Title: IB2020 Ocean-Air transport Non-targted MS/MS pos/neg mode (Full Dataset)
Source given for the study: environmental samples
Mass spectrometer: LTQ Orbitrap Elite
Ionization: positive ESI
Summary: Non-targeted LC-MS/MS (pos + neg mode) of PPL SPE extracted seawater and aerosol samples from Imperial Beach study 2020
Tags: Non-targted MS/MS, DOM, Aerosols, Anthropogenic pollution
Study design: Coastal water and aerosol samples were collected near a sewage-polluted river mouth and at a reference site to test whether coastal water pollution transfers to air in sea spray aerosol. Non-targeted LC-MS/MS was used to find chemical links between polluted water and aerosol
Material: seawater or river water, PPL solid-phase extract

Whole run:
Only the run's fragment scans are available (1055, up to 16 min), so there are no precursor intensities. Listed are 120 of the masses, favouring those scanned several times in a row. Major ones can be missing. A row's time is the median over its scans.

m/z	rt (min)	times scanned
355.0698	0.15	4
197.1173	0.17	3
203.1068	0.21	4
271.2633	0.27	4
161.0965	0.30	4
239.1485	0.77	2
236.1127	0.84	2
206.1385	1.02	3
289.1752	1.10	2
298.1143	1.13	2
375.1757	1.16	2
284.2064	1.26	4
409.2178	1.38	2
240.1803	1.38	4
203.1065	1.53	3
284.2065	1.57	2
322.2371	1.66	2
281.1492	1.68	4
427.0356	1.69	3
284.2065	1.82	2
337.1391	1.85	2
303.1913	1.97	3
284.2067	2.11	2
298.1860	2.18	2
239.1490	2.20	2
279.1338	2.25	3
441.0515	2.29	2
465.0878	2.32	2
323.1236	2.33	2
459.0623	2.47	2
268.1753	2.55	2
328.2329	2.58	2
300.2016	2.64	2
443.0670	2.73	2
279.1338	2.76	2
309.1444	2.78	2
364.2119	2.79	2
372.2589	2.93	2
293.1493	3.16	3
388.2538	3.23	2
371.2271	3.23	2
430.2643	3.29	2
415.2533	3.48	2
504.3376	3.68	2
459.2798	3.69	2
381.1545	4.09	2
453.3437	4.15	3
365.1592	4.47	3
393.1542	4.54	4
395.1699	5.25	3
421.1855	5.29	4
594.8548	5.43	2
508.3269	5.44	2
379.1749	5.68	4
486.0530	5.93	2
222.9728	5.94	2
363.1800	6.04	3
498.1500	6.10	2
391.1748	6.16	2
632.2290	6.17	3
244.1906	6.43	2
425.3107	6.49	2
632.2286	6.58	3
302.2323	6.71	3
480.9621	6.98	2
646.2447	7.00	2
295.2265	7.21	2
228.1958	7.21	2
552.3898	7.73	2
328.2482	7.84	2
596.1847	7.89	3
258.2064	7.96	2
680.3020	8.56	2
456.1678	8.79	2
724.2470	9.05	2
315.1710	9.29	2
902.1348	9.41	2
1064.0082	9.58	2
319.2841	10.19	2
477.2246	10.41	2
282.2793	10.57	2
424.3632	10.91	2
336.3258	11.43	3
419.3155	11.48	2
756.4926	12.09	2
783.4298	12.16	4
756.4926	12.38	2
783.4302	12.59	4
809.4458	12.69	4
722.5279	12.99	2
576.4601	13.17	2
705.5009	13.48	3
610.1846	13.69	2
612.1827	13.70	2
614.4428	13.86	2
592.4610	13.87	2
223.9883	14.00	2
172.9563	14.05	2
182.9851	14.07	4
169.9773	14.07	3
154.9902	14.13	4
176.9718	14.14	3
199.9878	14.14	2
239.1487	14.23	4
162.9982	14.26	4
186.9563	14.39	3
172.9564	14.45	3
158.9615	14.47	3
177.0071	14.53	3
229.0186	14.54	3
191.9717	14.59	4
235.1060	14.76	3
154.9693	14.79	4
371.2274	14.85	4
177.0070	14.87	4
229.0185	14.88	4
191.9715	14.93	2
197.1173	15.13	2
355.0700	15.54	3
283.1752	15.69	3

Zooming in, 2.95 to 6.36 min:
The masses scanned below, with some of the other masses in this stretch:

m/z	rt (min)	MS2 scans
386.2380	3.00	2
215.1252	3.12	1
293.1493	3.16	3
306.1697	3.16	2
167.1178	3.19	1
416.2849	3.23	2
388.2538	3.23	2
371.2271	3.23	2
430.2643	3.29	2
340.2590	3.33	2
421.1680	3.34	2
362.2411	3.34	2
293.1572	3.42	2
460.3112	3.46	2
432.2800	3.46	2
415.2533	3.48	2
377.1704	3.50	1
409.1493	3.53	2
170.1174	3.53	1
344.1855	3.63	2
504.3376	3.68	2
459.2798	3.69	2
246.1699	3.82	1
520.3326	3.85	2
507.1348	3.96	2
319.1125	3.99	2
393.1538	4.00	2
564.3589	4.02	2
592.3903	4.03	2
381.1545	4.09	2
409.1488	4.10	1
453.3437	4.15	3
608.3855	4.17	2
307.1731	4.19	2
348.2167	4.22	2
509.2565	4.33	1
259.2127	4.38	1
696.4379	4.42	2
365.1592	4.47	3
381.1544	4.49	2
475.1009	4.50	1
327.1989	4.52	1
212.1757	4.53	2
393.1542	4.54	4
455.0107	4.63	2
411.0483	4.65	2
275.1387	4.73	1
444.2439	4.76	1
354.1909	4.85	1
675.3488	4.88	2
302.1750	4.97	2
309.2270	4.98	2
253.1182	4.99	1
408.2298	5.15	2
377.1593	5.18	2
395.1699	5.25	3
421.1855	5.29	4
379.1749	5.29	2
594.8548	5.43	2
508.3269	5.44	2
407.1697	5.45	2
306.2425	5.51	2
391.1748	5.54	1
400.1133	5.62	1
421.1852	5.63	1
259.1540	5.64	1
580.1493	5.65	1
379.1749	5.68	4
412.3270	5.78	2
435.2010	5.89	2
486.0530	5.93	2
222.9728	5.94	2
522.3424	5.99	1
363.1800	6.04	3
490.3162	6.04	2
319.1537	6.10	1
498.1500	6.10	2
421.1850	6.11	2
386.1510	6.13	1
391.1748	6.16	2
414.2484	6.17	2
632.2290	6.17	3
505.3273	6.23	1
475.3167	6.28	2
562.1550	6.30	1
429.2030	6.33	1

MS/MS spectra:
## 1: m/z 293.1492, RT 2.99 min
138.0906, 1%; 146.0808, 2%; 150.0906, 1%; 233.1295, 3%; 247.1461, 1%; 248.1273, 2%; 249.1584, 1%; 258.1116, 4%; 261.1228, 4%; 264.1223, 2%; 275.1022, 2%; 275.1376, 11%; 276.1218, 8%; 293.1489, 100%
The ion is C15H21N2O4+.
Peaks:
m/z 138.0906 C8H12NO+ (loss of C7H9NO3)
m/z 146.0808 C6H12NO3+ (loss of C9H9NO)
m/z 150.0906 C9H12NO+ (loss of C6H9NO3)
m/z 248.1273 C14H18NO3+ (loss of CH3NO)
m/z 249.1584 C14H21N2O2+ (loss of CO2)
m/z 258.1116 C15H16NO3+ (loss of H2O + NH3)
m/z 261.1228 C14H17N2O3+ (loss of CH4O)
m/z 264.1223 C14H18NO4+ (loss of CH3N)
m/z 275.1376 C15H19N2O3+ (loss of H2O)
m/z 276.1218 C15H18NO4+ (loss of NH3)
m/z 293.1489 C15H21N2O4+ precursor

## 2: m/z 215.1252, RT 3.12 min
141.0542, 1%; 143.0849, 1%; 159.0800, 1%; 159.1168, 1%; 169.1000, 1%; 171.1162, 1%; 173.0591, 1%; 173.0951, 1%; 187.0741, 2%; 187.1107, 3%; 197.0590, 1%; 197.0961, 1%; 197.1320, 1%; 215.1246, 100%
By mass alone: 141.0542 C7H9O3+.

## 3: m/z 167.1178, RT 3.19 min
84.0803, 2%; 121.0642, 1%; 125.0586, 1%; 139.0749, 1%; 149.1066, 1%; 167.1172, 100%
Likely formula C9H14N2O ([M+H]+, ion C9H15N2O+).
Peaks:
m/z 84.0803 C5H10N+ (loss of C4H5NO)
m/z 121.0642 C8H9O+ (loss of CH6N2)
m/z 149.1066 C9H13N2+ (loss of H2O)
m/z 167.1172 C9H15N2O+ precursor

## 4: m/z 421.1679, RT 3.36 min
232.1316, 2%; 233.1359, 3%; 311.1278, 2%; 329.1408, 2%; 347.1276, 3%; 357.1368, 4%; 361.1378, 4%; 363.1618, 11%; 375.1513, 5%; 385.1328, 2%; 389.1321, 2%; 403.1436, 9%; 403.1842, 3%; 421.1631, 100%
Probably not a sample metabolite as such: iron adduct ion, FeC16H35N3O4S+.

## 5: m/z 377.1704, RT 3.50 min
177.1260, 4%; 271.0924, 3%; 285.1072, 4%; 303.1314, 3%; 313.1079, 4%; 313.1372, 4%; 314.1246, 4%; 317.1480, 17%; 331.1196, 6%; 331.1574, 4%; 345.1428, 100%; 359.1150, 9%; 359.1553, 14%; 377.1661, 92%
Losses from the precursor: CH4O to 345.1428, C2H4O2 to 317.1480. Candidate ion formulas, none certain: C19H25N2O6+ 0.63. The first would be C19H24N2O6 as [M+H]+. Under C19H25N2O6+: assigned product ions: 345.1428 C18H21N2O5+, 317.1480 C17H21N2O4+.

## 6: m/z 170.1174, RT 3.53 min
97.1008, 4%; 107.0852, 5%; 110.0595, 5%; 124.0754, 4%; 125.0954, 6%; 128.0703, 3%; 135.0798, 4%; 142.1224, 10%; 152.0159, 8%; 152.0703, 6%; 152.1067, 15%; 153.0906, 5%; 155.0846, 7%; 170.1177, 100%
Likely formula C9H15NO2 ([M+H]+, ion C9H16NO2+).
Peaks:
m/z 97.1008 C7H13+ (loss of C2H3NO2)
m/z 107.0852 C8H11+ (loss of CH5NO2)
m/z 110.0595 C6H8NO+ (loss of C3H8O)
m/z 124.0754 C7H10NO+ (loss of C2H6O)
m/z 125.0954 C8H13O+ (loss of CH3NO)
m/z 128.0703 C6H10NO2+ (loss of C3H6)
m/z 135.0798 C9H11O+ (loss of H2O + NH3)
m/z 142.1224 C8H16NO+ (loss of CO)
m/z 152.1067 C9H14NO+ (loss of H2O)
m/z 153.0906 C9H13O2+ (loss of NH3)
m/z 170.1177 C9H16NO2+ precursor

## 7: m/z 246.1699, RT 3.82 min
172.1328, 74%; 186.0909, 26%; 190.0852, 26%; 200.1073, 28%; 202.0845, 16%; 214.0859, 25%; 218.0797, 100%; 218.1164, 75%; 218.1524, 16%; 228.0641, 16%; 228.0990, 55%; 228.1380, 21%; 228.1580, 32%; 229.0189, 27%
The ion is C12H24NO4+. This scan alone may not settle the call.

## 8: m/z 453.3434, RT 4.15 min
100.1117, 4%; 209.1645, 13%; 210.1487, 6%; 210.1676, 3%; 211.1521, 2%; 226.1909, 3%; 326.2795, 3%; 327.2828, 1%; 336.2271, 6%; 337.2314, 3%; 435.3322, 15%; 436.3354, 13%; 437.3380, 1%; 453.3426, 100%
The ion is C24H45N4O4+. Class: Lactams.
Peaks:
m/z 100.1117 C6H14N+
m/z 209.1645 C12H21N2O+
m/z 210.1487 C12H20NO2+
m/z 226.1909 C12H24N3O+
m/z 326.2795 C18H36N3O2+ (loss of C6H9NO2)
m/z 336.2271 C18H30N3O3+ (loss of C6H15NO)
m/z 435.3322 C24H43N4O3+ (loss of H2O)
m/z 453.3426 C24H45N4O4+ precursor

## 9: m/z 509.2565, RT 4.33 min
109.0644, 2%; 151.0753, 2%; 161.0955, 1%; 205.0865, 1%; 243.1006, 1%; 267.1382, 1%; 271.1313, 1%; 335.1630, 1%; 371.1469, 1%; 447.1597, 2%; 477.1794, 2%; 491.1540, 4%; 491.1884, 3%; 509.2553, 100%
By mass alone: 109.0644 C7H9O+.

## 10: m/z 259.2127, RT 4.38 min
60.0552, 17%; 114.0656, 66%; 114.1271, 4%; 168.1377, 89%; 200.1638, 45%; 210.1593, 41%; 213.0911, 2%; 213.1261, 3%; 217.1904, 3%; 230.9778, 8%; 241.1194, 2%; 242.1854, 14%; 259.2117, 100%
Likely formula C12H26N4O2 ([M+H]+, ion C12H27N4O2+). Class: Carboxylic acids and derivatives.
Peaks:
m/z 114.0656 C4H8N3O+ (loss of C8H19NO)
m/z 168.1377 C10H18NO+ (loss of C2H9N3O)
m/z 200.1638 C11H22NO2+ (loss of CH5N3)
m/z 210.1593 C11H20N3O+
m/z 242.1854 C12H24N3O2+ (loss of NH3)
m/z 259.2117 C12H27N4O2+ precursor

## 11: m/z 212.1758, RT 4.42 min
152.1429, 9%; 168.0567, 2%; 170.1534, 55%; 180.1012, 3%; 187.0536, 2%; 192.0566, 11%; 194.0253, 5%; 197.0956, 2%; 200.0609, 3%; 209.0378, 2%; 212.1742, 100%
Ion formula probably C11H22N3O+.
Peaks:
m/z 152.1429 C10H18N+ (loss of CH4N2O)
m/z 170.1534 C10H20NO+ (loss of CH2N2)
m/z 212.1742 C11H22N3O+ precursor

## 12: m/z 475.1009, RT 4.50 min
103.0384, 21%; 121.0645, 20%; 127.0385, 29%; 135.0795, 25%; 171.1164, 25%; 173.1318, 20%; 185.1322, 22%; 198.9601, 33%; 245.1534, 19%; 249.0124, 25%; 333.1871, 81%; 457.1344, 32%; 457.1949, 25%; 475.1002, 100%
By mass alone: 173.1318 C13H17+, 171.1164 C13H15+, 135.0795 C9H11O+, 127.0385 C6H7O3+, 121.0645 C8H9O+, 103.0384 C4H7O3+.

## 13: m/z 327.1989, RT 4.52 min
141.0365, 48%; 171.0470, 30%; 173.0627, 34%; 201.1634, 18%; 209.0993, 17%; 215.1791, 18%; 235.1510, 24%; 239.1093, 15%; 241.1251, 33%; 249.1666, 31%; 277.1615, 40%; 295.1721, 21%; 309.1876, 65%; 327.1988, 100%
The ion is C18H31O3S+.
Peaks:
m/z 141.0365 C7H9OS+ (loss of C11H22O2)
m/z 171.0470 C8H11O2S+ (loss of C10H20O)
m/z 173.0627 C8H13O2S+ (loss of C10H18O)
m/z 201.1634 C15H21+
m/z 209.0993 C12H17OS+ (loss of C6H14O2)
m/z 215.1791 C16H23+
m/z 235.1510 C15H23S+ (loss of C3H8O3)
m/z 239.1093 C13H19O2S+ (loss of C5H12O)
m/z 241.1251 C13H21O2S+ (loss of C5H10O)
m/z 249.1666 C16H25S+ (loss of C2H6O3)
m/z 277.1615 C17H25OS+
m/z 295.1721 C17H27O2S+ (loss of CH4O)
m/z 309.1876 C18H29O2S+ (loss of H2O)
m/z 327.1988 C18H31O3S+ precursor

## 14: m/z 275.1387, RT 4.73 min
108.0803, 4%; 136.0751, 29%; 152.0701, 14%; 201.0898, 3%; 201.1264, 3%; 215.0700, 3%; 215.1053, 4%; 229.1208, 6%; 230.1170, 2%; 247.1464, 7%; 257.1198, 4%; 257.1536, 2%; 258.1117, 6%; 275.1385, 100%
Ion formula probably C15H19N2O3+.
Peaks:
m/z 108.0803 C7H10N+ (loss of C8H9NO3)
m/z 136.0751 C8H10NO+ (loss of C7H9NO2)
m/z 152.0701 C8H10NO2+ (loss of C7H9NO)
m/z 201.0898 C13H13O2+ (loss of C2H6N2O)
m/z 201.1264 C14H17O+ (loss of CH2N2O2)
m/z 215.0700 C13H11O3+ (loss of C2H8N2)
m/z 215.1053 C14H15O2+ (loss of CH4N2O)
m/z 230.1170 C14H16NO2+ (loss of CH3NO)
m/z 258.1117 C15H16NO3+ (loss of NH3)
m/z 275.1385 C15H19N2O3+ precursor

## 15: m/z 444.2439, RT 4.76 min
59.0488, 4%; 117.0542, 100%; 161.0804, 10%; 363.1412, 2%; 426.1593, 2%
Likely formula C18H34O11 ([M+NH4]+, ion C18H38NO11+). Class: Carboxylic acids and derivatives.
Structure candidates for C18H34O11 [M+NH4]+, most likely first:
COC(=O)COCCOCCOCCOCCOCCOCCOCC(=O)OC 0.46
O=C(O)CCOCCOCCOCCOCCOCCOCCOCCC(=O)O 0.05
none of these 0.49
Peaks:
m/z 59.0488 C3H7O+
m/z 117.0542 C5H9O3+
m/z 161.0804 C7H13O4+

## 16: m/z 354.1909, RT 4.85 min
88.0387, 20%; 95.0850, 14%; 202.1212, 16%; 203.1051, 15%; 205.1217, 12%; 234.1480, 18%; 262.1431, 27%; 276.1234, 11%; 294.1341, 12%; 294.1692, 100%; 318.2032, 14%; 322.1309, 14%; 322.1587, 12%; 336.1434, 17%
Losses from the precursor: C2H4O2 to 294.1692. Candidate ion formulas, none certain: C18H28NO6+ 0.91. Under C18H28NO6+: assigned product ions: 294.1692 C16H24NO4+, 262.1431 C15H20NO3+, 234.1480 C14H20NO2+, 205.1217 C13H17O2+, 203.1051 C13H15O2+, 202.1212 C13H16NO+, 95.0850 C7H11+, 88.0387 C3H6NO2+.

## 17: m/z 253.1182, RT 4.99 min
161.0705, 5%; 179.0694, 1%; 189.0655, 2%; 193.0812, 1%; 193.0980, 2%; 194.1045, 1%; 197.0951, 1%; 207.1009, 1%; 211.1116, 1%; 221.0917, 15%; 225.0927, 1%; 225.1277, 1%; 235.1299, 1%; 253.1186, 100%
Likely formula C12H16N2O4 ([M+H]+, ion C12H17N2O4+).
Structure candidates for C12H16N2O4 [M+H]+, most likely first:
methyl 3-[5-(3-methoxy-3-oxopropyl)pyrazin-2-yl]propanoate, COC(=O)CCc1cnc(CCC(=O)OC)cn1 0.11
COC(=O)Nc1cc(C)c(NC(=O)OC)cc1C (in silico) 0.03
none of these 0.86
Peaks:
m/z 161.0705 C9H9N2O+ (loss of C3H8O3)
m/z 189.0655 C10H9N2O2+
m/z 221.0917 C11H13N2O3+ (loss of CH4O)
m/z 253.1186 C12H17N2O4+ precursor

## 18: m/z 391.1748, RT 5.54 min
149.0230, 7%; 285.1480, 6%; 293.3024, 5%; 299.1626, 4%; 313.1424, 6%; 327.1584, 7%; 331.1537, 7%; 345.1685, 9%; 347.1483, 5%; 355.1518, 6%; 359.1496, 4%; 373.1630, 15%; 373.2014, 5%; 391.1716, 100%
Likely formula C21H26O7 ([M+H]+, ion C21H27O7+).
Peaks:
m/z 149.0230 C8H5O3+
m/z 285.1480 C18H21O3+ (loss of C3H6O4)
m/z 299.1626 C19H23O3+ (loss of C2H4O4)
m/z 313.1424 C19H21O4+ (loss of C2H6O3)
m/z 327.1584 C20H23O4+ (loss of CH2O2 + H2O)
m/z 345.1685 C20H25O5+ (loss of CH2O2)
m/z 347.1483 C19H23O6+ (loss of C2H4O)
m/z 355.1518 C21H23O5+ (loss of 2 H2O)
m/z 373.1630 C21H25O6+ (loss of H2O)
m/z 391.1716 C21H27O7+ precursor

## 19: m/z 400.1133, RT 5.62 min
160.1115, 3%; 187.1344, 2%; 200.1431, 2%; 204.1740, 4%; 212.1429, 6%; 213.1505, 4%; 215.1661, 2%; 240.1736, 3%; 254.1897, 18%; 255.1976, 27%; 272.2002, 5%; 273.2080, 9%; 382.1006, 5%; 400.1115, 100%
Losses from the precursor: H2O to 382.1006. By mass alone: 160.1115 C11H14N+.

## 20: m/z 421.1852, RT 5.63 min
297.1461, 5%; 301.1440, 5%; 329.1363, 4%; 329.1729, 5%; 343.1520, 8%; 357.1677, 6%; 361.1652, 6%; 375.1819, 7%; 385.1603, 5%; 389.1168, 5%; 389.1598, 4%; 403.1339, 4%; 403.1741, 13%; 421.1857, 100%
Likely formula C22H28O8 ([M+H]+, ion C22H29O8+).
Peaks:
m/z 329.1363 C19H21O5+ (loss of C3H8O3)
m/z 329.1729 C20H25O4+ (loss of C2H4O4)
m/z 343.1520 C20H23O5+ (loss of C2H6O3)
m/z 357.1677 C21H25O5+ (loss of CH2O2 + H2O)
m/z 403.1741 C22H27O7+ (loss of H2O)
m/z 421.1857 C22H29O8+ precursor

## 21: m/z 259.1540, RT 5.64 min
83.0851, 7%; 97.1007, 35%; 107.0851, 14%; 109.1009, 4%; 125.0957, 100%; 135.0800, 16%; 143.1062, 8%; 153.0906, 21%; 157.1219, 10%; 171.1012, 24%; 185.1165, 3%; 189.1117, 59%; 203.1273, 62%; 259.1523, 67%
Likely formula C13H22O5 ([M+H]+, ion C13H23O5+).
Peaks:
m/z 83.0851 C6H11+ (loss of C7H12O5)
m/z 97.1007 C7H13+ (loss of C6H10O5)
m/z 107.0851 C8H11+ (loss of C5H12O5)
m/z 125.0957 C8H13O+ (loss of C5H10O4)
m/z 135.0800 C9H11O+
m/z 143.1062 C8H15O2+ (loss of C5H8O3)
m/z 153.0906 C9H13O2+ (loss of C4H10O3)
m/z 157.1219 C9H17O2+ (loss of C4H6O3)
m/z 171.1012 C9H15O3+ (loss of C4H8O2)
m/z 189.1117 C9H17O4+ (loss of C4H6O)
m/z 203.1273 C10H19O4+ (loss of C3H4O)
m/z 259.1523 C13H23O5+ precursor

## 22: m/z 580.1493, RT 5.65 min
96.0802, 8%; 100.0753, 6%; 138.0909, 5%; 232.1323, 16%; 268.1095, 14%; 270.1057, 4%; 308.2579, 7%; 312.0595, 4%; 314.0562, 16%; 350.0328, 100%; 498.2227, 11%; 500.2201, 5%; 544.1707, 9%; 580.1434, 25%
By mass alone: 100.0753 C5H10NO+, 96.0802 C6H10N+.

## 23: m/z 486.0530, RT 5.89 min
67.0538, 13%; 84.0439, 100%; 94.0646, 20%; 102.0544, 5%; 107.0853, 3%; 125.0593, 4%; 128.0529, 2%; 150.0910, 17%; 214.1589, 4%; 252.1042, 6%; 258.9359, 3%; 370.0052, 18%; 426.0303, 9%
By mass alone: 150.0910 C9H12NO+, 94.0646 C6H8N+, 84.0439 C4H6NO+, 67.0538 C5H7+. Candidate ion formulas, none certain: C19H22NO8P2S+ 0.38; C13H21NNaO15S+ 0.13.

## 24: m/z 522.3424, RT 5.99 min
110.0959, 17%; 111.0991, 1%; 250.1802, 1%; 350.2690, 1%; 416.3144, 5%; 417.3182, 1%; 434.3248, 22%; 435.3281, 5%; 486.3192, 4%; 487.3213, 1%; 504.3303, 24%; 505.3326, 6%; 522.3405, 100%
Ion formula probably C29H48NO7+.
Peaks:
m/z 110.0959 C7H12N+
m/z 416.3144 C26H42NO3+ (loss of C3H6O4)
m/z 434.3248 C26H44NO4+ (loss of C3H4O3)
m/z 486.3192 C29H44NO5+ (loss of 2 H2O)
m/z 504.3303 C29H46NO6+ (loss of H2O)
m/z 522.3405 C29H48NO7+ precursor

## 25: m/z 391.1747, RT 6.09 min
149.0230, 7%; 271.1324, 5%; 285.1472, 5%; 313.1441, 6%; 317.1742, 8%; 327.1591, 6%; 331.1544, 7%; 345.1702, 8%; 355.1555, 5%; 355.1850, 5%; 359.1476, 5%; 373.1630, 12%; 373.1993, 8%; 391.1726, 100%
The ion is C21H27O7+.

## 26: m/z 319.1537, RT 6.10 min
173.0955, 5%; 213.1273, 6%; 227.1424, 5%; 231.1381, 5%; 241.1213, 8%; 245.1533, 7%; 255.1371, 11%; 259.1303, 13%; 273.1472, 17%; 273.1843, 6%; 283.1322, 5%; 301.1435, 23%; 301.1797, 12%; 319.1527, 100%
Likely formula C18H22O5 ([M+H]+, ion C18H23O5+).

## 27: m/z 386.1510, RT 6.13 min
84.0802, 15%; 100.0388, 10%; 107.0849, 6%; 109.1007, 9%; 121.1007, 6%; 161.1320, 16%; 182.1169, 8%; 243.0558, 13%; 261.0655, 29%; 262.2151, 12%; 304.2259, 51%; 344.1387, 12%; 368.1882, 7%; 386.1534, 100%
Losses from the precursor: C2H2O to 344.1387. By mass alone: 161.1320 C12H17+, 121.1007 C9H13+, 109.1007 C8H13+, 107.0849 C8H11+, 100.0388 C4H6NO2+, 84.0802 C5H10N+.

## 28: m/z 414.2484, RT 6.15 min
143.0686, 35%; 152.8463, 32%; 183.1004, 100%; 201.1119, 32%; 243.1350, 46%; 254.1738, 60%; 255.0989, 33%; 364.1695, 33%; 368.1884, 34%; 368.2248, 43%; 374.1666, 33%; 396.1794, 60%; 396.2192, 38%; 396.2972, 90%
Ion formula probably C21H36NO7+. This scan alone may not settle the call.

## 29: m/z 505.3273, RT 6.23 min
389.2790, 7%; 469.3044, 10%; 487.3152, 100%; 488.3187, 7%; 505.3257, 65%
The ion is C28H45N2O6+.
Peaks:
m/z 389.2790 C23H37N2O3+ (loss of C5H8O3)
m/z 469.3044 C28H41N2O4+ (loss of 2 H2O)
m/z 487.3152 C28H43N2O5+ (loss of H2O)
m/z 505.3257 C28H45N2O6+ precursor

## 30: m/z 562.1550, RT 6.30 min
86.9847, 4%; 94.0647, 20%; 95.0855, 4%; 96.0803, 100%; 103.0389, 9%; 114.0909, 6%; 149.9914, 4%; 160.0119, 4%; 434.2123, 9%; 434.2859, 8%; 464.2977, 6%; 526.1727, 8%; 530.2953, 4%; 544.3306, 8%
By mass alone: 114.0909 C6H12NO+, 103.0389 C4H7O3+, 96.0803 C6H10N+, 94.0647 C6H8N+.

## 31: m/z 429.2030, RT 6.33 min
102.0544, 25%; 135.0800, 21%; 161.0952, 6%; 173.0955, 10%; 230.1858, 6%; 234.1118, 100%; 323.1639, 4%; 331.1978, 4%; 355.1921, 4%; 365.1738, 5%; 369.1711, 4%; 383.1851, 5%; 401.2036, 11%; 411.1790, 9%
Likely formula C23H28N2O6 ([M+H]+, ion C23H29N2O6+).
Structure candidates for C23H28N2O6 [M+H]+, most likely first:
CC(C)(c1ccc(OCC(O)CNC=O)cc1)c1ccc(OCC2CNC(=O)O2)cc1 (in silico) 0.15
none of these 0.85
Peaks:
m/z 102.0544 C4H8NO2+
m/z 135.0800 C9H11O+
m/z 161.0952 C11H13O+
m/z 173.0955 C12H13O+
m/z 234.1118 C13H16NO3+ (loss of C10H13NO3)

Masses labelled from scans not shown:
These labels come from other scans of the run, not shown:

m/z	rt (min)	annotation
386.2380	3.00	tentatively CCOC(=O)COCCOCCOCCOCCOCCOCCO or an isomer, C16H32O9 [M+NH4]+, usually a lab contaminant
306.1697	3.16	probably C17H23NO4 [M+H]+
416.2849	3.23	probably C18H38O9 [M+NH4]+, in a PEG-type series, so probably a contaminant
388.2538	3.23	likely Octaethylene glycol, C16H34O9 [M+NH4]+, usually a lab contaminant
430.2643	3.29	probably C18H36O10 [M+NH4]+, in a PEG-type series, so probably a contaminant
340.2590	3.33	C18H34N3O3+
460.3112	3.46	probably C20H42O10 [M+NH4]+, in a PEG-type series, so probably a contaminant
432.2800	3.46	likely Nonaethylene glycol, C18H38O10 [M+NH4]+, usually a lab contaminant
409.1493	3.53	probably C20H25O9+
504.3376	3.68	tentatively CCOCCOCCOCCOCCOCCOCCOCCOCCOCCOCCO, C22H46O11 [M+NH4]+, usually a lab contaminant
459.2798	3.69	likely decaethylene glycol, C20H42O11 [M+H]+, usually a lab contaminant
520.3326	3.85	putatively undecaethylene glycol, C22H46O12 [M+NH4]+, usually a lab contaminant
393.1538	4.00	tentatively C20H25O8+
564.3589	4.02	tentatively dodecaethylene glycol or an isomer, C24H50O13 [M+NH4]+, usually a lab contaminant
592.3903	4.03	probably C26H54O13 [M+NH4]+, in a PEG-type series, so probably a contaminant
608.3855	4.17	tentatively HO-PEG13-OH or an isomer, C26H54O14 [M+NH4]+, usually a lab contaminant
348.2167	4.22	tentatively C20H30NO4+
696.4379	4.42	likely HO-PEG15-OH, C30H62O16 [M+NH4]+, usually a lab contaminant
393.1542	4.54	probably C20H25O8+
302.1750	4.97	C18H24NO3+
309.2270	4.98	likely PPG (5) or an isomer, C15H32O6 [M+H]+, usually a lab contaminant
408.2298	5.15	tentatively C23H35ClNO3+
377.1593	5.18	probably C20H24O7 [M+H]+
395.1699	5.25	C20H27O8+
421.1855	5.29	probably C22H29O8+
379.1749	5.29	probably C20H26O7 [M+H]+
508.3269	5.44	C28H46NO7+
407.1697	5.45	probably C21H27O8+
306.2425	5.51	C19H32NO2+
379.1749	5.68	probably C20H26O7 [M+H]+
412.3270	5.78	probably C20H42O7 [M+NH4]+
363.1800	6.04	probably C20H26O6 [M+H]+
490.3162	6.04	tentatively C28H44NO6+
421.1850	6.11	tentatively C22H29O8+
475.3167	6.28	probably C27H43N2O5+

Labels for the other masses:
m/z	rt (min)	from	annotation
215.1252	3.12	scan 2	no label
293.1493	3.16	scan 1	C15H21N2O4+
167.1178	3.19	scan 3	probably C9H14N2O [M+H]+
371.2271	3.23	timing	probably [M+H]+ of the molecule that gives 388.2538 (likely Octaethylene glycol), usually a lab contaminant
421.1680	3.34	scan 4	probably an iron adduct ion
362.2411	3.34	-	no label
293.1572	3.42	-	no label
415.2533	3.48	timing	probably [M+H]+ of the molecule that gives 432.2800 (likely Nonaethylene glycol), usually a lab contaminant
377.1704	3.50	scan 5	no label
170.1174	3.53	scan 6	probably C9H15NO2 [M+H]+
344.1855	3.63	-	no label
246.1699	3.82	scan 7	probably C12H24NO4+
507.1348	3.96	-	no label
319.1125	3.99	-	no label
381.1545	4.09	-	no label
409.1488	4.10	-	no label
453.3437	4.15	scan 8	C24H45N4O4+
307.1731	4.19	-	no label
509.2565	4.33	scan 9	no label
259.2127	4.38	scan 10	probably C12H26N4O2 [M+H]+
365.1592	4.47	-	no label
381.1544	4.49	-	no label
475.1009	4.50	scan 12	no label
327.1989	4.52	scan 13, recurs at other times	C18H31O3S+ (perhaps background, or a peak's tail)
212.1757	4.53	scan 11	tentatively C11H22N3O+
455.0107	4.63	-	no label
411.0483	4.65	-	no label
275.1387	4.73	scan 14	tentatively C15H19N2O3+
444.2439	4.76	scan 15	probably C18H34O11 [M+NH4]+
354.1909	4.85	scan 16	no label
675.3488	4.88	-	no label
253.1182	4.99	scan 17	probably C12H16N2O4 [M+H]+
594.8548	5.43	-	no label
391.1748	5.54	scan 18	probably C21H26O7 [M+H]+
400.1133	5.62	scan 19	no label
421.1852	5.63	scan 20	probably C22H28O8 [M+H]+
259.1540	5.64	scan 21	probably C13H22O5 [M+H]+
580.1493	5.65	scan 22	no label
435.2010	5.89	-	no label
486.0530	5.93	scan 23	no label
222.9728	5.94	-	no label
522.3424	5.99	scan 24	tentatively C29H48NO7+
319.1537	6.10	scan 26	probably C18H22O5 [M+H]+
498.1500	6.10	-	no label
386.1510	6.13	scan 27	no label
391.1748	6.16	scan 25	probably C21H27O7+
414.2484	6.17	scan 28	tentatively C21H36NO7+
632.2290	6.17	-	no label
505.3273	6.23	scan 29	C28H45N2O6+
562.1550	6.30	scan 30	no label
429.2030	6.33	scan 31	probably C23H28N2O6 [M+H]+

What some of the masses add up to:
- At 3.23 min, 2 masses probably come from one molecule, likely Octaethylene glycol (C16H34O9), usually a lab contaminant: 388.2538 [M+NH4]+ and 371.2271 [M+H]+.
- At 3.46 min, 2 masses probably come from one molecule, likely Nonaethylene glycol (C18H38O10), usually a lab contaminant: 432.2800 [M+NH4]+ and 415.2533 [M+H]+.